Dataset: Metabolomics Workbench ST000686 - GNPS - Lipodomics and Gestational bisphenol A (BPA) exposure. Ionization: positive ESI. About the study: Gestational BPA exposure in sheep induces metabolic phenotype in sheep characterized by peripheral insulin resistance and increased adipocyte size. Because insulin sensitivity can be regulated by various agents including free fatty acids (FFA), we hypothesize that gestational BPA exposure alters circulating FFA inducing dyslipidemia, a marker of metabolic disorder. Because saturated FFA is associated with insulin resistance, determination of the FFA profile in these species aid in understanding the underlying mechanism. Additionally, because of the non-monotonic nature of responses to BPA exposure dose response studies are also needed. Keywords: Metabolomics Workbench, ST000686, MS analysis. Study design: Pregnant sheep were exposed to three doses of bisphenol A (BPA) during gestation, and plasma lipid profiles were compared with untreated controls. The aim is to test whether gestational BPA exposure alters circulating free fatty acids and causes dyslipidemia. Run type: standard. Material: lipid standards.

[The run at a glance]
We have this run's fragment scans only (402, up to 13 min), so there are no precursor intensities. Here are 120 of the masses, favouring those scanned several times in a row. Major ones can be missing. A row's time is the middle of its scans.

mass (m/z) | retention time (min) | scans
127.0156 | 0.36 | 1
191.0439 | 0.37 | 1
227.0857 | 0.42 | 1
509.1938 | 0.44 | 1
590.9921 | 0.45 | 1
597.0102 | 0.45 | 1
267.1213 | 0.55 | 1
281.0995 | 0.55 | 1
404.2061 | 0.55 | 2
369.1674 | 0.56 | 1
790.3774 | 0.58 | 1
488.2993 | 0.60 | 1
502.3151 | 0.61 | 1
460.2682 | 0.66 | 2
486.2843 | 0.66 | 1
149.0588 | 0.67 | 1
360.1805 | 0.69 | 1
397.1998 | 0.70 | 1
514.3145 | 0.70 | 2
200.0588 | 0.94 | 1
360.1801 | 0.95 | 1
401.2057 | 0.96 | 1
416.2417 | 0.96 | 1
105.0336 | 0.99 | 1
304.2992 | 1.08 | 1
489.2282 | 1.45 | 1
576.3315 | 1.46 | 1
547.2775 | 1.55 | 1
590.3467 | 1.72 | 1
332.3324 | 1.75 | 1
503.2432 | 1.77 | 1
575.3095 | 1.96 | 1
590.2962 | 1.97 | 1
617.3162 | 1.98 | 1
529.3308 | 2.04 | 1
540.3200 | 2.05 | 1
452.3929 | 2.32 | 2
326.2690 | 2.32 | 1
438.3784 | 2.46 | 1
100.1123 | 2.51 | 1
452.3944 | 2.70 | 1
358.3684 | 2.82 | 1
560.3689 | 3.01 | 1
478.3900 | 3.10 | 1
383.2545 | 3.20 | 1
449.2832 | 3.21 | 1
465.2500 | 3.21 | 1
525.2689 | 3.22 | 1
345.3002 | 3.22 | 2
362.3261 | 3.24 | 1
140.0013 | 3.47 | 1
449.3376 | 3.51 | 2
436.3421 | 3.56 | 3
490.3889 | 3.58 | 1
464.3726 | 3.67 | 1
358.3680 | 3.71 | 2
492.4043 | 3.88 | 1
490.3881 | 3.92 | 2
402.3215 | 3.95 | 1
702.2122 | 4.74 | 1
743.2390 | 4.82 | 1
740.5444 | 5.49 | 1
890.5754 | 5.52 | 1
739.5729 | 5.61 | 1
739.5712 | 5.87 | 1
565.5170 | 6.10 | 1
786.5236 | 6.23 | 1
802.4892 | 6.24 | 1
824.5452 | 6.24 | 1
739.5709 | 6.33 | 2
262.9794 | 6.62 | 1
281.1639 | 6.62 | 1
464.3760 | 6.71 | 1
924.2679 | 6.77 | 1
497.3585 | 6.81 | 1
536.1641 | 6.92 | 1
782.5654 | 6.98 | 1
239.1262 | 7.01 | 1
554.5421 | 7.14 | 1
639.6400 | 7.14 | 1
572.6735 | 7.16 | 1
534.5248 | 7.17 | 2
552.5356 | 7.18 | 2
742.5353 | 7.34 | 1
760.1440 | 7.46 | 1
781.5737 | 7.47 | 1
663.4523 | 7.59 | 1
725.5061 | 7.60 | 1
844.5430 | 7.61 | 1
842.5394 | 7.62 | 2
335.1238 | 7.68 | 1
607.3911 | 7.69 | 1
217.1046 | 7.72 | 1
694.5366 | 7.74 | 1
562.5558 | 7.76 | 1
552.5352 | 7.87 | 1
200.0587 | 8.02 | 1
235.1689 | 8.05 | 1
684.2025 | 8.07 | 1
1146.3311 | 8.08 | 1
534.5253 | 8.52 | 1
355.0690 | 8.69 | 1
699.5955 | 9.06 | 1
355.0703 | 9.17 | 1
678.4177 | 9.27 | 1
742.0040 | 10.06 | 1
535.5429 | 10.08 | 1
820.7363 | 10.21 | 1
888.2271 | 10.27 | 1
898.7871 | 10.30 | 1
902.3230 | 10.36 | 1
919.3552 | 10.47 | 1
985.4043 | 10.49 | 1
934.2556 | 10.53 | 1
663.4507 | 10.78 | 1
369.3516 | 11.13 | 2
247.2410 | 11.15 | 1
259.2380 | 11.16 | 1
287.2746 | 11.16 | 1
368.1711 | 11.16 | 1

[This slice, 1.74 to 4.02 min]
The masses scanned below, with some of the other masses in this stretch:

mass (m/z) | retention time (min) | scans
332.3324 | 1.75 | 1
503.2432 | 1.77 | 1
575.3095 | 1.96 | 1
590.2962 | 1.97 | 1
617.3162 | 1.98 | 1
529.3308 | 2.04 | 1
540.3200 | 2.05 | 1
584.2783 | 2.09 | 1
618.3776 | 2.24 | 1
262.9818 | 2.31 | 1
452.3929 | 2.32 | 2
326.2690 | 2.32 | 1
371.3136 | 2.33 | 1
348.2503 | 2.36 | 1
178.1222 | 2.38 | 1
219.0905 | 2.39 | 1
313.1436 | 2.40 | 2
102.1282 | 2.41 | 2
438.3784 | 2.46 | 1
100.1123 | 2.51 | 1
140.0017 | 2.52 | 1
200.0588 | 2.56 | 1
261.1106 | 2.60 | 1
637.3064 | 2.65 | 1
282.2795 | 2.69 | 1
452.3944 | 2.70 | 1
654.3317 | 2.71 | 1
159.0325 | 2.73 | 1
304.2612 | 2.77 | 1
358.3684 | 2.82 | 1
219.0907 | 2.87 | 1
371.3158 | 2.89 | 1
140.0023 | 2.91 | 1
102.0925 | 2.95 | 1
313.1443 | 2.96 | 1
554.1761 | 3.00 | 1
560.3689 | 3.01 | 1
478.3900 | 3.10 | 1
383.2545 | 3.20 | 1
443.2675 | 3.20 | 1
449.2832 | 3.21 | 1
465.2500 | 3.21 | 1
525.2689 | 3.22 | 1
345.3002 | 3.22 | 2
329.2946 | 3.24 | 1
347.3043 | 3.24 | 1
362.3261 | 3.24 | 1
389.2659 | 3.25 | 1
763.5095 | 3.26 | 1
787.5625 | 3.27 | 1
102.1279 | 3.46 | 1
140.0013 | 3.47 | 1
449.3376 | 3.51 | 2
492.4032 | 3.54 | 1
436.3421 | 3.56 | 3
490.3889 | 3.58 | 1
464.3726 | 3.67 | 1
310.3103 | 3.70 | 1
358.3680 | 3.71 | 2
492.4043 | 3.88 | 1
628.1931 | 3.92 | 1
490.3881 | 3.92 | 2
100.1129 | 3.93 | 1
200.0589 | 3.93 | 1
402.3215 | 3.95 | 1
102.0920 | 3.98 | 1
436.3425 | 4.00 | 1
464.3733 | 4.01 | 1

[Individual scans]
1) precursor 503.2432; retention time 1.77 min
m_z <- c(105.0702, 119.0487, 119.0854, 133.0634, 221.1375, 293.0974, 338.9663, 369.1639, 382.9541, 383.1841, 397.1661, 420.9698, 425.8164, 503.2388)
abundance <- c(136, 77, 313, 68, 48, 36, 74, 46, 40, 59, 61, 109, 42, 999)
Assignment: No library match. No confident formula. Low-mass fragments fit 119.0854 C9H11+, 105.0702 C8H9+.

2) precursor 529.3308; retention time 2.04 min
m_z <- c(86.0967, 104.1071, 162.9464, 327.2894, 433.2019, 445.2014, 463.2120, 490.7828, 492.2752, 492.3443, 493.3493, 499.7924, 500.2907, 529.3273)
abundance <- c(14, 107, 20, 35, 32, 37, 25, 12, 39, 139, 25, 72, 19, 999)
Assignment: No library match. No confident formula. Low-mass fragments fit 104.1071 C5H14NO+, 86.0967 C5H12N+.

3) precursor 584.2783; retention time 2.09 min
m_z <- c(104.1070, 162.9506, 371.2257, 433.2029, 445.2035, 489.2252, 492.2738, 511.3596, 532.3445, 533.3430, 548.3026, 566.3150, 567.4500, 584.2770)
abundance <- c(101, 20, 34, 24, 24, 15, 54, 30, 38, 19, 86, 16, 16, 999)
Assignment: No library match. No confident formula. Neutral losses: HCl to 548.3026. Low-mass fragments fit 104.1070 C5H14NO+.

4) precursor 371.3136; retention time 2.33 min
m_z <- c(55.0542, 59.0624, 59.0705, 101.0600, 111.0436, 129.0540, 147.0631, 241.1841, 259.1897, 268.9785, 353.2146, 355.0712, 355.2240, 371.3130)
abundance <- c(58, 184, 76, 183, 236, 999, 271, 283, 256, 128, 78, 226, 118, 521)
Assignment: [M+H]+ of C22H42O4, probably Di(2-ethylhexyl) adipate, CCCCC(CC)COC(=O)CCCCC(=O)OCC(CC)CCCC. (p = 0.82). Likely class: Fatty Acyls. A better scan would help confirm this.
Peaks:
371.3130 C22H43O4+ precursor
259.1897 C14H27O4+ (loss of C8H16)
129.0540 C6H9O3+
111.0436 C6H7O2+
101.0600 C5H9O2+
55.0542 C4H7+
Possible structures for C22H42O4 [M+H]+ (probability):
Di(2-ethylhexyl) adipate, CCCCC(CC)COC(=O)CCCCC(=O)OCC(CC)CCCC (82%)
Dioctyl adipate, CCCCCCCCOC(=O)CCCCC(=O)OCCCCCCCC (3%)
not listed (15%)

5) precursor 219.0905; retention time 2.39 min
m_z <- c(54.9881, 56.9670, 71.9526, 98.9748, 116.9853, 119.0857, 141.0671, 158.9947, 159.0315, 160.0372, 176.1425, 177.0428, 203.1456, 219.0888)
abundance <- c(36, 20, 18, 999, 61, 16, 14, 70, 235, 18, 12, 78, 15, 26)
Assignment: Likely metal adduct ion. (p = 0.71)

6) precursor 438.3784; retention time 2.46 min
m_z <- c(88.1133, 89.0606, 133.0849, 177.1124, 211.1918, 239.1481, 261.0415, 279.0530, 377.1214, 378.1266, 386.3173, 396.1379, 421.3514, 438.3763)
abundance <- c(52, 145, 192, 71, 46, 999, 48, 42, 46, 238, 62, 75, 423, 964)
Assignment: Ion formula probably C23H52NO6+. This spectrum alone may not be enough to confirm it. (p = 0.69).
Peaks:
438.3763 C23H52NO6+ precursor
421.3514 C23H49O6+ (loss of NH3)
239.1481 C10H23O6+ (loss of C13H29N)
Possible structures for C23H48O6 [M+NH4]+ (probability):
2-[2-[2-[2-(2-tridecoxyethoxy)ethoxy]ethoxy]ethoxy]ethanol, CCCCCCCCCCCCCOCCOCCOCCOCCOCCO (24%)
CCCCCCCCCCCC(C)OCCOCCOCCOCCOCCO (in silico) (3%)
not listed (73%)

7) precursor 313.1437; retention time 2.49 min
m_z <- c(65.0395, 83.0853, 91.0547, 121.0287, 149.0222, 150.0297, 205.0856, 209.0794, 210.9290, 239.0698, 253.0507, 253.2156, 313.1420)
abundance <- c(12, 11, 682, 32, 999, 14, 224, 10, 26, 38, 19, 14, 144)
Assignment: Likely Benzyl butyl phthalate, CCCCOC(=O)c1ccccc1C(=O)OCc1ccccc1 or a close isomer (C19H20O4, [M+H]+). (p = 0.81). Likely class: Benzene and substituted derivatives.
Peaks:
313.1420 C19H21O4+ precursor
205.0856 C12H13O3+ (loss of C7H8O)
149.0222 C8H5O3+ (loss of C11H16O)
91.0547 C7H7+
Possible structures for C19H20O4 [M+H]+ (probability):
Benzyl butyl phthalate, CCCCOC(=O)c1ccccc1C(=O)OCc1ccccc1 (48%)
not listed (52%)

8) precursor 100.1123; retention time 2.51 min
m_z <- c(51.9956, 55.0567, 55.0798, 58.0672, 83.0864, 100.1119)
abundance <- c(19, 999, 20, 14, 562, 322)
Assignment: The ion is C6H14N+. Much of the strong signal is not assigned to this ion.

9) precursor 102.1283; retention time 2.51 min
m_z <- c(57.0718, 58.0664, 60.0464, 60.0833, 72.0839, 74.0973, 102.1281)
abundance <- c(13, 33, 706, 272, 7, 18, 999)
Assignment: Ion formula probably C6H16N+.

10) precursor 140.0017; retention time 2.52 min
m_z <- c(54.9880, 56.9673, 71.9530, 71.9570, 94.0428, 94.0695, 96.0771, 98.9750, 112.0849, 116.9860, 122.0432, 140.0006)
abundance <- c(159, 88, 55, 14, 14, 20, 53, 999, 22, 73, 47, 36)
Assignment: Likely inorganic or metal-containing ion. (p = 0.80)

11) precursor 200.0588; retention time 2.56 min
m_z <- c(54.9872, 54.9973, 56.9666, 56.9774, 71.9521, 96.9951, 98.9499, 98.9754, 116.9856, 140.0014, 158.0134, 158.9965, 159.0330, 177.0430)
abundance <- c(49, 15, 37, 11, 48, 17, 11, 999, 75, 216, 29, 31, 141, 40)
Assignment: Likely calcium adduct ion: CaC7H14NO3+. (p = 0.58)

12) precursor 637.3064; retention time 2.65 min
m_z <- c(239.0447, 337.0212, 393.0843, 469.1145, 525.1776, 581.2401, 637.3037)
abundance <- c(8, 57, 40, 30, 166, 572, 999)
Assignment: Ion formula probably C33H51O8P2+. Another ion of the same compound would help confirm this. (p = 0.51).
Peaks:
637.3037 C33H51O8P2+ precursor
581.2401 C29H43O8P2+ (loss of C4H8)
525.1776 C25H35O8P2+ (loss of C8H16)
469.1145 C21H27O8P2+ (loss of C12H24)
393.0843 C15H23O8P2+

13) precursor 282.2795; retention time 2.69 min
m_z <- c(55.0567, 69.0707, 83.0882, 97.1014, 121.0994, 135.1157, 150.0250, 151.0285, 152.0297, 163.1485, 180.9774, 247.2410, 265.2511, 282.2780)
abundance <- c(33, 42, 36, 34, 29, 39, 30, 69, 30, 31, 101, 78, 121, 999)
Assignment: Ion formula probably C18H36NO+.

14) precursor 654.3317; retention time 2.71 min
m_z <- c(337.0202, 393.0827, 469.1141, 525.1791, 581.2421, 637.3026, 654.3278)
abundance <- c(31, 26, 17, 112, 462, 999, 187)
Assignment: Ion formula probably C33H54NO8P2+. (p = 0.51).
Peaks:
654.3278 C33H54NO8P2+ precursor
637.3026 C33H51O8P2+ (loss of NH3)
581.2421 C29H43O8P2+ (loss of C4H11N)
525.1791 C25H35O8P2+ (loss of C8H19N)
Possible structures for C33H50O8P2 [M+NH4]+ (probability):
CC(C)(C)c1ccc(OP2(=O)OCC3(CO2)COP(=O)(Oc2ccc(C(C)(C)C)cc2C(C)(C)C)OC3)c(C(C)(C)C)c1 (38%)
not listed (62%)

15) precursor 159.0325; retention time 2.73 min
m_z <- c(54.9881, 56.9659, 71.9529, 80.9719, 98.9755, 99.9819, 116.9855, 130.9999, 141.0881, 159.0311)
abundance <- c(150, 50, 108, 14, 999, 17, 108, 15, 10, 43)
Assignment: Likely inorganic or metal-containing ion. (p = 0.80)

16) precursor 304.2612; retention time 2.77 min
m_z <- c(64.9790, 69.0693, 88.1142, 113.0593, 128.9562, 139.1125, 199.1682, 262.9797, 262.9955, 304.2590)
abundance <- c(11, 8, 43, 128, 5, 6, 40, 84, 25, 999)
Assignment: The ion is C18H35NNaO+. Another ion of the same compound would help confirm this.

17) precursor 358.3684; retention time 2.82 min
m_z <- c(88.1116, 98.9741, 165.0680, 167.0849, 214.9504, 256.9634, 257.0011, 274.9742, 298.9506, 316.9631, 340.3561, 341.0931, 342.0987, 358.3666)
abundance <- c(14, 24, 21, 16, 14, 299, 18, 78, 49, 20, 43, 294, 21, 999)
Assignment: Ion formula probably C22H48NO2+.

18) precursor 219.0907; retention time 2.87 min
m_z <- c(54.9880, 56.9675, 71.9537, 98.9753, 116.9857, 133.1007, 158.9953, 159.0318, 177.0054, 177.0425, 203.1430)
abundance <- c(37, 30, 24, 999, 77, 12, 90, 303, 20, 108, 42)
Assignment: Likely metal adduct ion. (p = 0.71)

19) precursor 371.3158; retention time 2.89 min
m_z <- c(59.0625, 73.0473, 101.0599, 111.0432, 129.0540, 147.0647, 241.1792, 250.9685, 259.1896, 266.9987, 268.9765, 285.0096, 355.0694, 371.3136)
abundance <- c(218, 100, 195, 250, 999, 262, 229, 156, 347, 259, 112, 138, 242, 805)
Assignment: Tentatively Di(2-ethylhexyl) adipate, CCCCC(CC)COC(=O)CCCCC(=O)OCC(CC)CCCC (C22H42O4, [M+H]+). (p = 0.65). Likely class: Fatty Acyls. A better scan would help confirm this.
Peaks:
371.3136 C22H43O4+ precursor
259.1896 C14H27O4+ (loss of C8H16)
241.1792 C14H25O3+ (loss of C8H18O)
147.0647 C6H11O4+
129.0540 C6H9O3+
111.0432 C6H7O2+
101.0599 C5H9O2+
Possible structures for C22H42O4 [M+H]+ (probability):
Di(2-ethylhexyl) adipate, CCCCC(CC)COC(=O)CCCCC(=O)OCC(CC)CCCC (65%)
Dioctyl adipate, CCCCCCCCOC(=O)CCCCC(=O)OCCCCCCCC (9%)
not listed (26%)

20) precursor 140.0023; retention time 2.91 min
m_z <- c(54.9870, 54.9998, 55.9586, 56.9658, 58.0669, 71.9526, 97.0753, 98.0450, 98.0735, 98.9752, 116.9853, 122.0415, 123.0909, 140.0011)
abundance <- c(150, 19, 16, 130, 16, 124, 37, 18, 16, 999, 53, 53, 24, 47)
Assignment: Likely inorganic or metal-containing ion. (p = 0.80)

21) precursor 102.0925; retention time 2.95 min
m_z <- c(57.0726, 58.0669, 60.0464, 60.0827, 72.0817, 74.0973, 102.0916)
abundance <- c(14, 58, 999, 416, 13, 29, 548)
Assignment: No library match. No confident formula. Neutral losses: C2H2O to 60.0827, C3H6 to 60.0464.

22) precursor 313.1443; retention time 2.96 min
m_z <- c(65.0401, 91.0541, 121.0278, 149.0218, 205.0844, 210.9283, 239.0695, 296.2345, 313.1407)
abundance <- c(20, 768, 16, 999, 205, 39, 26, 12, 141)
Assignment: Likely Benzyl butyl phthalate, CCCCOC(=O)c1ccccc1C(=O)OCc1ccccc1 or a close isomer (C19H20O4, [M+H]+). (p = 0.81). Likely class: Benzene and substituted derivatives.
Peaks:
313.1407 C19H21O4+ precursor
205.0844 C12H13O3+ (loss of C7H8O)
149.0218 C8H5O3+ (loss of C11H16O)
91.0541 C7H7+
Possible structures for C19H20O4 [M+H]+ (probability):
Benzyl butyl phthalate, CCCCOC(=O)c1ccccc1C(=O)OCc1ccccc1 (48%)
not listed (52%)

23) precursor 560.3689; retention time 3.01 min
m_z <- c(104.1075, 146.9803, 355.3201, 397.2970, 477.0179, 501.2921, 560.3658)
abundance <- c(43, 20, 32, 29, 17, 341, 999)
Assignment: Ion C27H56NNaO7P+, likely [M+Na]+ of C27H56NO7P; structure open. (p = 0.95). Likely class: Glycerophospholipids.
Peaks:
560.3658 C27H56NNaO7P+ precursor
501.2921 C24H47NaO7P+ (loss of C3H9N)
355.3201 C22H43O3+
146.9803 C2H5NaO4P+
104.1075 C5H14NO+

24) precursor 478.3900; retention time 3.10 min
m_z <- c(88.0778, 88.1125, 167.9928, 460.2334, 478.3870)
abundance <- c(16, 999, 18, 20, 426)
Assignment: Ion formula probably C29H52NO4+. (p = 0.63). Likely class: Steroids and steroid derivatives.
Peaks:
478.3870 C29H52NO4+ precursor
88.1125 C5H14N+

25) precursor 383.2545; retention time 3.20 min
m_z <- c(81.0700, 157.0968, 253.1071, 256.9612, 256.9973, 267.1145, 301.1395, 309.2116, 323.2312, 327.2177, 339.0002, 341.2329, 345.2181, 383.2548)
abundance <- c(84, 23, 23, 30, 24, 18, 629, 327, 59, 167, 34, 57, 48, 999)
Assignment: Ion formula probably C20H40KO4+. Another ion of the same compound would help confirm this.

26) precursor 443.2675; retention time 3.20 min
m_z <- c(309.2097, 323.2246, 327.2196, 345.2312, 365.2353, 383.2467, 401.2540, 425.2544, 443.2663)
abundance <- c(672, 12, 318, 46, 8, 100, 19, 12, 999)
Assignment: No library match. Formula candidates: C20H45O6P2+ 0.42. Neutral losses: C2H4O2 to 383.2467.

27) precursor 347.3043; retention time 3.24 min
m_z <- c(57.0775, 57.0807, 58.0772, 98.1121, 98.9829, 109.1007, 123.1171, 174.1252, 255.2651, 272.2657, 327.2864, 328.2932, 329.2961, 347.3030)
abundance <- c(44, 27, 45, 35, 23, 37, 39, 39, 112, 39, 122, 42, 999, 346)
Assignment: Ion formula probably C22H39N2O+. (p = 0.56).
Peaks:
347.3030 C22H39N2O+ precursor
329.2961 C22H37N2+ (loss of H2O)
Possible structures for C22H38N2O [M+H]+ (probability):
CN1N(C)C12CCC1(C)C(CCC3C1CCC1(C)C3CCC1(C)O)C2 (5%)
1-(4-phenylpiperazin-1-yl)dodecan-2-ol, CCCCCCCCCCC(O)CN1CCN(c2ccccc2)CC1 (5%)
not listed (90%)

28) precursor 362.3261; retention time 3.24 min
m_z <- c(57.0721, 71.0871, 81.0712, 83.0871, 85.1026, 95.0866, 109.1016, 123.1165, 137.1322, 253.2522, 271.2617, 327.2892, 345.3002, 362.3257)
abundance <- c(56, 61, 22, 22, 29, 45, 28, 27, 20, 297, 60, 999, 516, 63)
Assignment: Probably MG 17:0, C20H40O4, as [M+NH4]+. (p = 0.83).
Peaks:
362.3257 C20H44NO4+ precursor
345.3002 C20H41O4+ (loss of NH3)
327.2892 C20H39O3+ (loss of H2O + NH3)
271.2617 C17H35O2+ (loss of C3H9NO2)
253.2522 C17H33O+

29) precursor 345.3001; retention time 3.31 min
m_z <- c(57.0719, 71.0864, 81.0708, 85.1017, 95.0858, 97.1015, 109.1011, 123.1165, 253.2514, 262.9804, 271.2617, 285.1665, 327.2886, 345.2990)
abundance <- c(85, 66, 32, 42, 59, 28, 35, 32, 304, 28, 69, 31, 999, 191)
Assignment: Comes out with scan 28, and together they fit one molecule, C20H40O4, as [M+NH4]+ there and [M+H]+ here. Tentatively the lipid MG 17:0 (C20H40O4, [M+H]+). (p = 0.62).
Peaks:
345.2990 C20H41O4+ precursor
327.2886 C20H39O3+ (loss of H2O)
271.2617 C17H35O2+ (loss of C3H6O2)
253.2514 C17H33O+ (loss of C3H8O3)
95.0858 C7H11+
85.1017 C6H13+
71.0864 C5H11+

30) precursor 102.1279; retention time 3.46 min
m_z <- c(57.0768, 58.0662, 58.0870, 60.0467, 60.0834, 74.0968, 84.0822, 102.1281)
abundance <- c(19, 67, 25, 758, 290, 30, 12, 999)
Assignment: Ion formula probably C6H16N+.

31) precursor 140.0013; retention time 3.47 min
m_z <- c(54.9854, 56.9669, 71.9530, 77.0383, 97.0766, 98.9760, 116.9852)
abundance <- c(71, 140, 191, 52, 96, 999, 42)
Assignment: Likely inorganic or metal-containing ion. (p = 0.80)

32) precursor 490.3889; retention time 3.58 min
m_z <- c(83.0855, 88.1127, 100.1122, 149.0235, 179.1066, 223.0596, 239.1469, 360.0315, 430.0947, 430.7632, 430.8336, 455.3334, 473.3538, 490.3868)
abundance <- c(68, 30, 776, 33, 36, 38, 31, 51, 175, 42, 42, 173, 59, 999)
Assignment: Ion C30H52NO4+, likely [M+H]+ of C30H51NO4; structure open. A better scan would help confirm this. (p = 0.81).
Peaks:
490.3868 C30H52NO4+ precursor
179.1066 C11H15O2+
149.0235 C8H5O3+
100.1122 C6H14N+
83.0855 C6H11+

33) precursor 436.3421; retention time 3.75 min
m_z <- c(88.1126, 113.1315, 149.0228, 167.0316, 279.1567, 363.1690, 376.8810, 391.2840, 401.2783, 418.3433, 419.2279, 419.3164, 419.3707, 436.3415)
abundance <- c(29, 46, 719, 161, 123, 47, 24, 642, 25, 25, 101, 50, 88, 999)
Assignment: Ion C26H46NO4+, likely [M+NH4]+ of C26H42O4; structure open. (p = 0.88). Likely class: Benzene and substituted derivatives. A better scan would help confirm this.
Peaks:
436.3415 C26H46NO4+ precursor
419.3164 C26H43O4+ (loss of NH3)
391.2840 C24H39O4+ (loss of C2H7N)
279.1567 C16H23O4+ (loss of C10H23N)
149.0228 C8H5O3+
113.1315 C8H17+

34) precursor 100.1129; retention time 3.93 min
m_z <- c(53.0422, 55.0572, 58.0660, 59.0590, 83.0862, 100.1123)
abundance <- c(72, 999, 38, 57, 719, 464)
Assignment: The ion is C6H14N+.

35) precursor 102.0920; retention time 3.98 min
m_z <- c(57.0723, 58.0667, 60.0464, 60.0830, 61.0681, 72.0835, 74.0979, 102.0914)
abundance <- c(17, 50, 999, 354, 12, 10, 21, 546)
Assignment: Ion formula probably C5H12NO+.

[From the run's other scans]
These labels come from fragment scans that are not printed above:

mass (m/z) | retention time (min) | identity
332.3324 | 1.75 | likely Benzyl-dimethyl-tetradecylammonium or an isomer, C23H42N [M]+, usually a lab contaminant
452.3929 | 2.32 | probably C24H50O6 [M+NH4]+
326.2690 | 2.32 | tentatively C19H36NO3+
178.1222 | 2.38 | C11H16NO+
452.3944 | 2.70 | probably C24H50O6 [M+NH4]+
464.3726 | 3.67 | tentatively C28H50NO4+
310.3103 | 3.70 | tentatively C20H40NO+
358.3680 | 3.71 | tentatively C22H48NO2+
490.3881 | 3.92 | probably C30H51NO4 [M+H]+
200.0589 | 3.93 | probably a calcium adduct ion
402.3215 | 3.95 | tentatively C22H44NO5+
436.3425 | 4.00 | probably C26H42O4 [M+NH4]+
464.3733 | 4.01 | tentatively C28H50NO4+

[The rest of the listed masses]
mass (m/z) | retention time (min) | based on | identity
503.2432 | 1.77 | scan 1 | no label
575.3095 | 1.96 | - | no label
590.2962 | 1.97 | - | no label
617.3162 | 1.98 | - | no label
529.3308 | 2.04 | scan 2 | no label
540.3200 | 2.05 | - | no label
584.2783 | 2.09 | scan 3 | no label
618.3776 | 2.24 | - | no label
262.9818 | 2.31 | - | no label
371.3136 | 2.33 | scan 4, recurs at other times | likely Di(2-ethylhexyl) adipate, C22H42O4 [M+H]+, usually a lab contaminant (perhaps background, or a peak's tail)
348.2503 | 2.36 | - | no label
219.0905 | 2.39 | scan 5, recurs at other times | probably a metal adduct ion (perhaps background, or a peak's tail)
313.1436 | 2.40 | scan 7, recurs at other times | likely Benzyl butyl phthalate or an isomer, C19H20O4 [M+H]+, usually a lab contaminant (perhaps background, or a peak's tail)
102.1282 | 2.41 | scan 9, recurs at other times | tentatively C6H16N+ (perhaps background, or a peak's tail)
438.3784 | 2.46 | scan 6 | tentatively C23H52NO6+
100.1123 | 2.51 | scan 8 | probably C6H14N+ (the spectrum may be mixed)
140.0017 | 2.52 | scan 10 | probably an inorganic or metal-containing ion
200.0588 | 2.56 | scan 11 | probably a calcium adduct ion
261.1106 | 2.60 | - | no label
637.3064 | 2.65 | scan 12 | tentatively C33H51O8P2+
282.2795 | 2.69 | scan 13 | tentatively C18H36NO+
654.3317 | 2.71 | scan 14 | tentatively C33H54NO8P2+
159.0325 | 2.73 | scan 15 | probably an inorganic or metal-containing ion
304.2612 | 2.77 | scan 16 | probably C18H35NNaO+
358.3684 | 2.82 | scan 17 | tentatively C22H48NO2+
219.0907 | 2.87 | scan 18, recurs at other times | probably a metal adduct ion (perhaps background, or a peak's tail)
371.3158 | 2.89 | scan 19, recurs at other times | tentatively Di(2-ethylhexyl) adipate, C22H42O4 [M+H]+, usually a lab contaminant (perhaps background, or a peak's tail)
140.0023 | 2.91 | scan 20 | probably an inorganic or metal-containing ion
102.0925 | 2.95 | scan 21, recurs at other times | no label (perhaps background, or a peak's tail)
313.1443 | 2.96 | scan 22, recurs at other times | likely Benzyl butyl phthalate or an isomer, C19H20O4 [M+H]+, usually a lab contaminant (perhaps background, or a peak's tail)
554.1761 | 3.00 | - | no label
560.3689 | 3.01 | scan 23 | probably C27H56NO7P [M+Na]+
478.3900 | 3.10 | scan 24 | tentatively C29H52NO4+
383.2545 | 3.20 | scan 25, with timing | probably [M+K]+ of the molecule that gives 362.3261 (likely MG 17:0)
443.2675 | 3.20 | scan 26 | no label
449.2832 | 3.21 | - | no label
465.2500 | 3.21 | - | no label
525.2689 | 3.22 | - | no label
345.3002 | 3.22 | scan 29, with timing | probably [M+H]+ of the molecule that gives 362.3261 (likely MG 17:0)
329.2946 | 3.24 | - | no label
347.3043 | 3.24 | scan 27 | tentatively C22H39N2O+
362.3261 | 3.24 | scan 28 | likely MG 17:0, C20H40O4 [M+NH4]+
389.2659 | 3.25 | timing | probably [M+2Na-H]+ of the molecule that gives 362.3261 (likely MG 17:0)
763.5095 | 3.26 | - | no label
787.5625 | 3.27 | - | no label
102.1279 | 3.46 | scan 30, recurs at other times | tentatively C6H16N+ (perhaps background, or a peak's tail)
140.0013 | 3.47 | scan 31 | probably an inorganic or metal-containing ion
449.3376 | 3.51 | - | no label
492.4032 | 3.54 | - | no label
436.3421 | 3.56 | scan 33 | probably C26H42O4 [M+NH4]+
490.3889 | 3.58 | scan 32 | probably C30H51NO4 [M+H]+
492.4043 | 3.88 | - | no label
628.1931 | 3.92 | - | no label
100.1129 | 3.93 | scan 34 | probably C6H14N+
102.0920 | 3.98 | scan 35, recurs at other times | tentatively C5H12NO+ (perhaps background, or a peak's tail)

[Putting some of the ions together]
- At 3.24 min, 4 masses probably come from one molecule, likely MG 17:0 (C20H40O4): 362.3261 [M+NH4]+, 345.3002 [M+H]+, 383.2545 [M+K]+ and 389.2659 [M+2Na-H]+.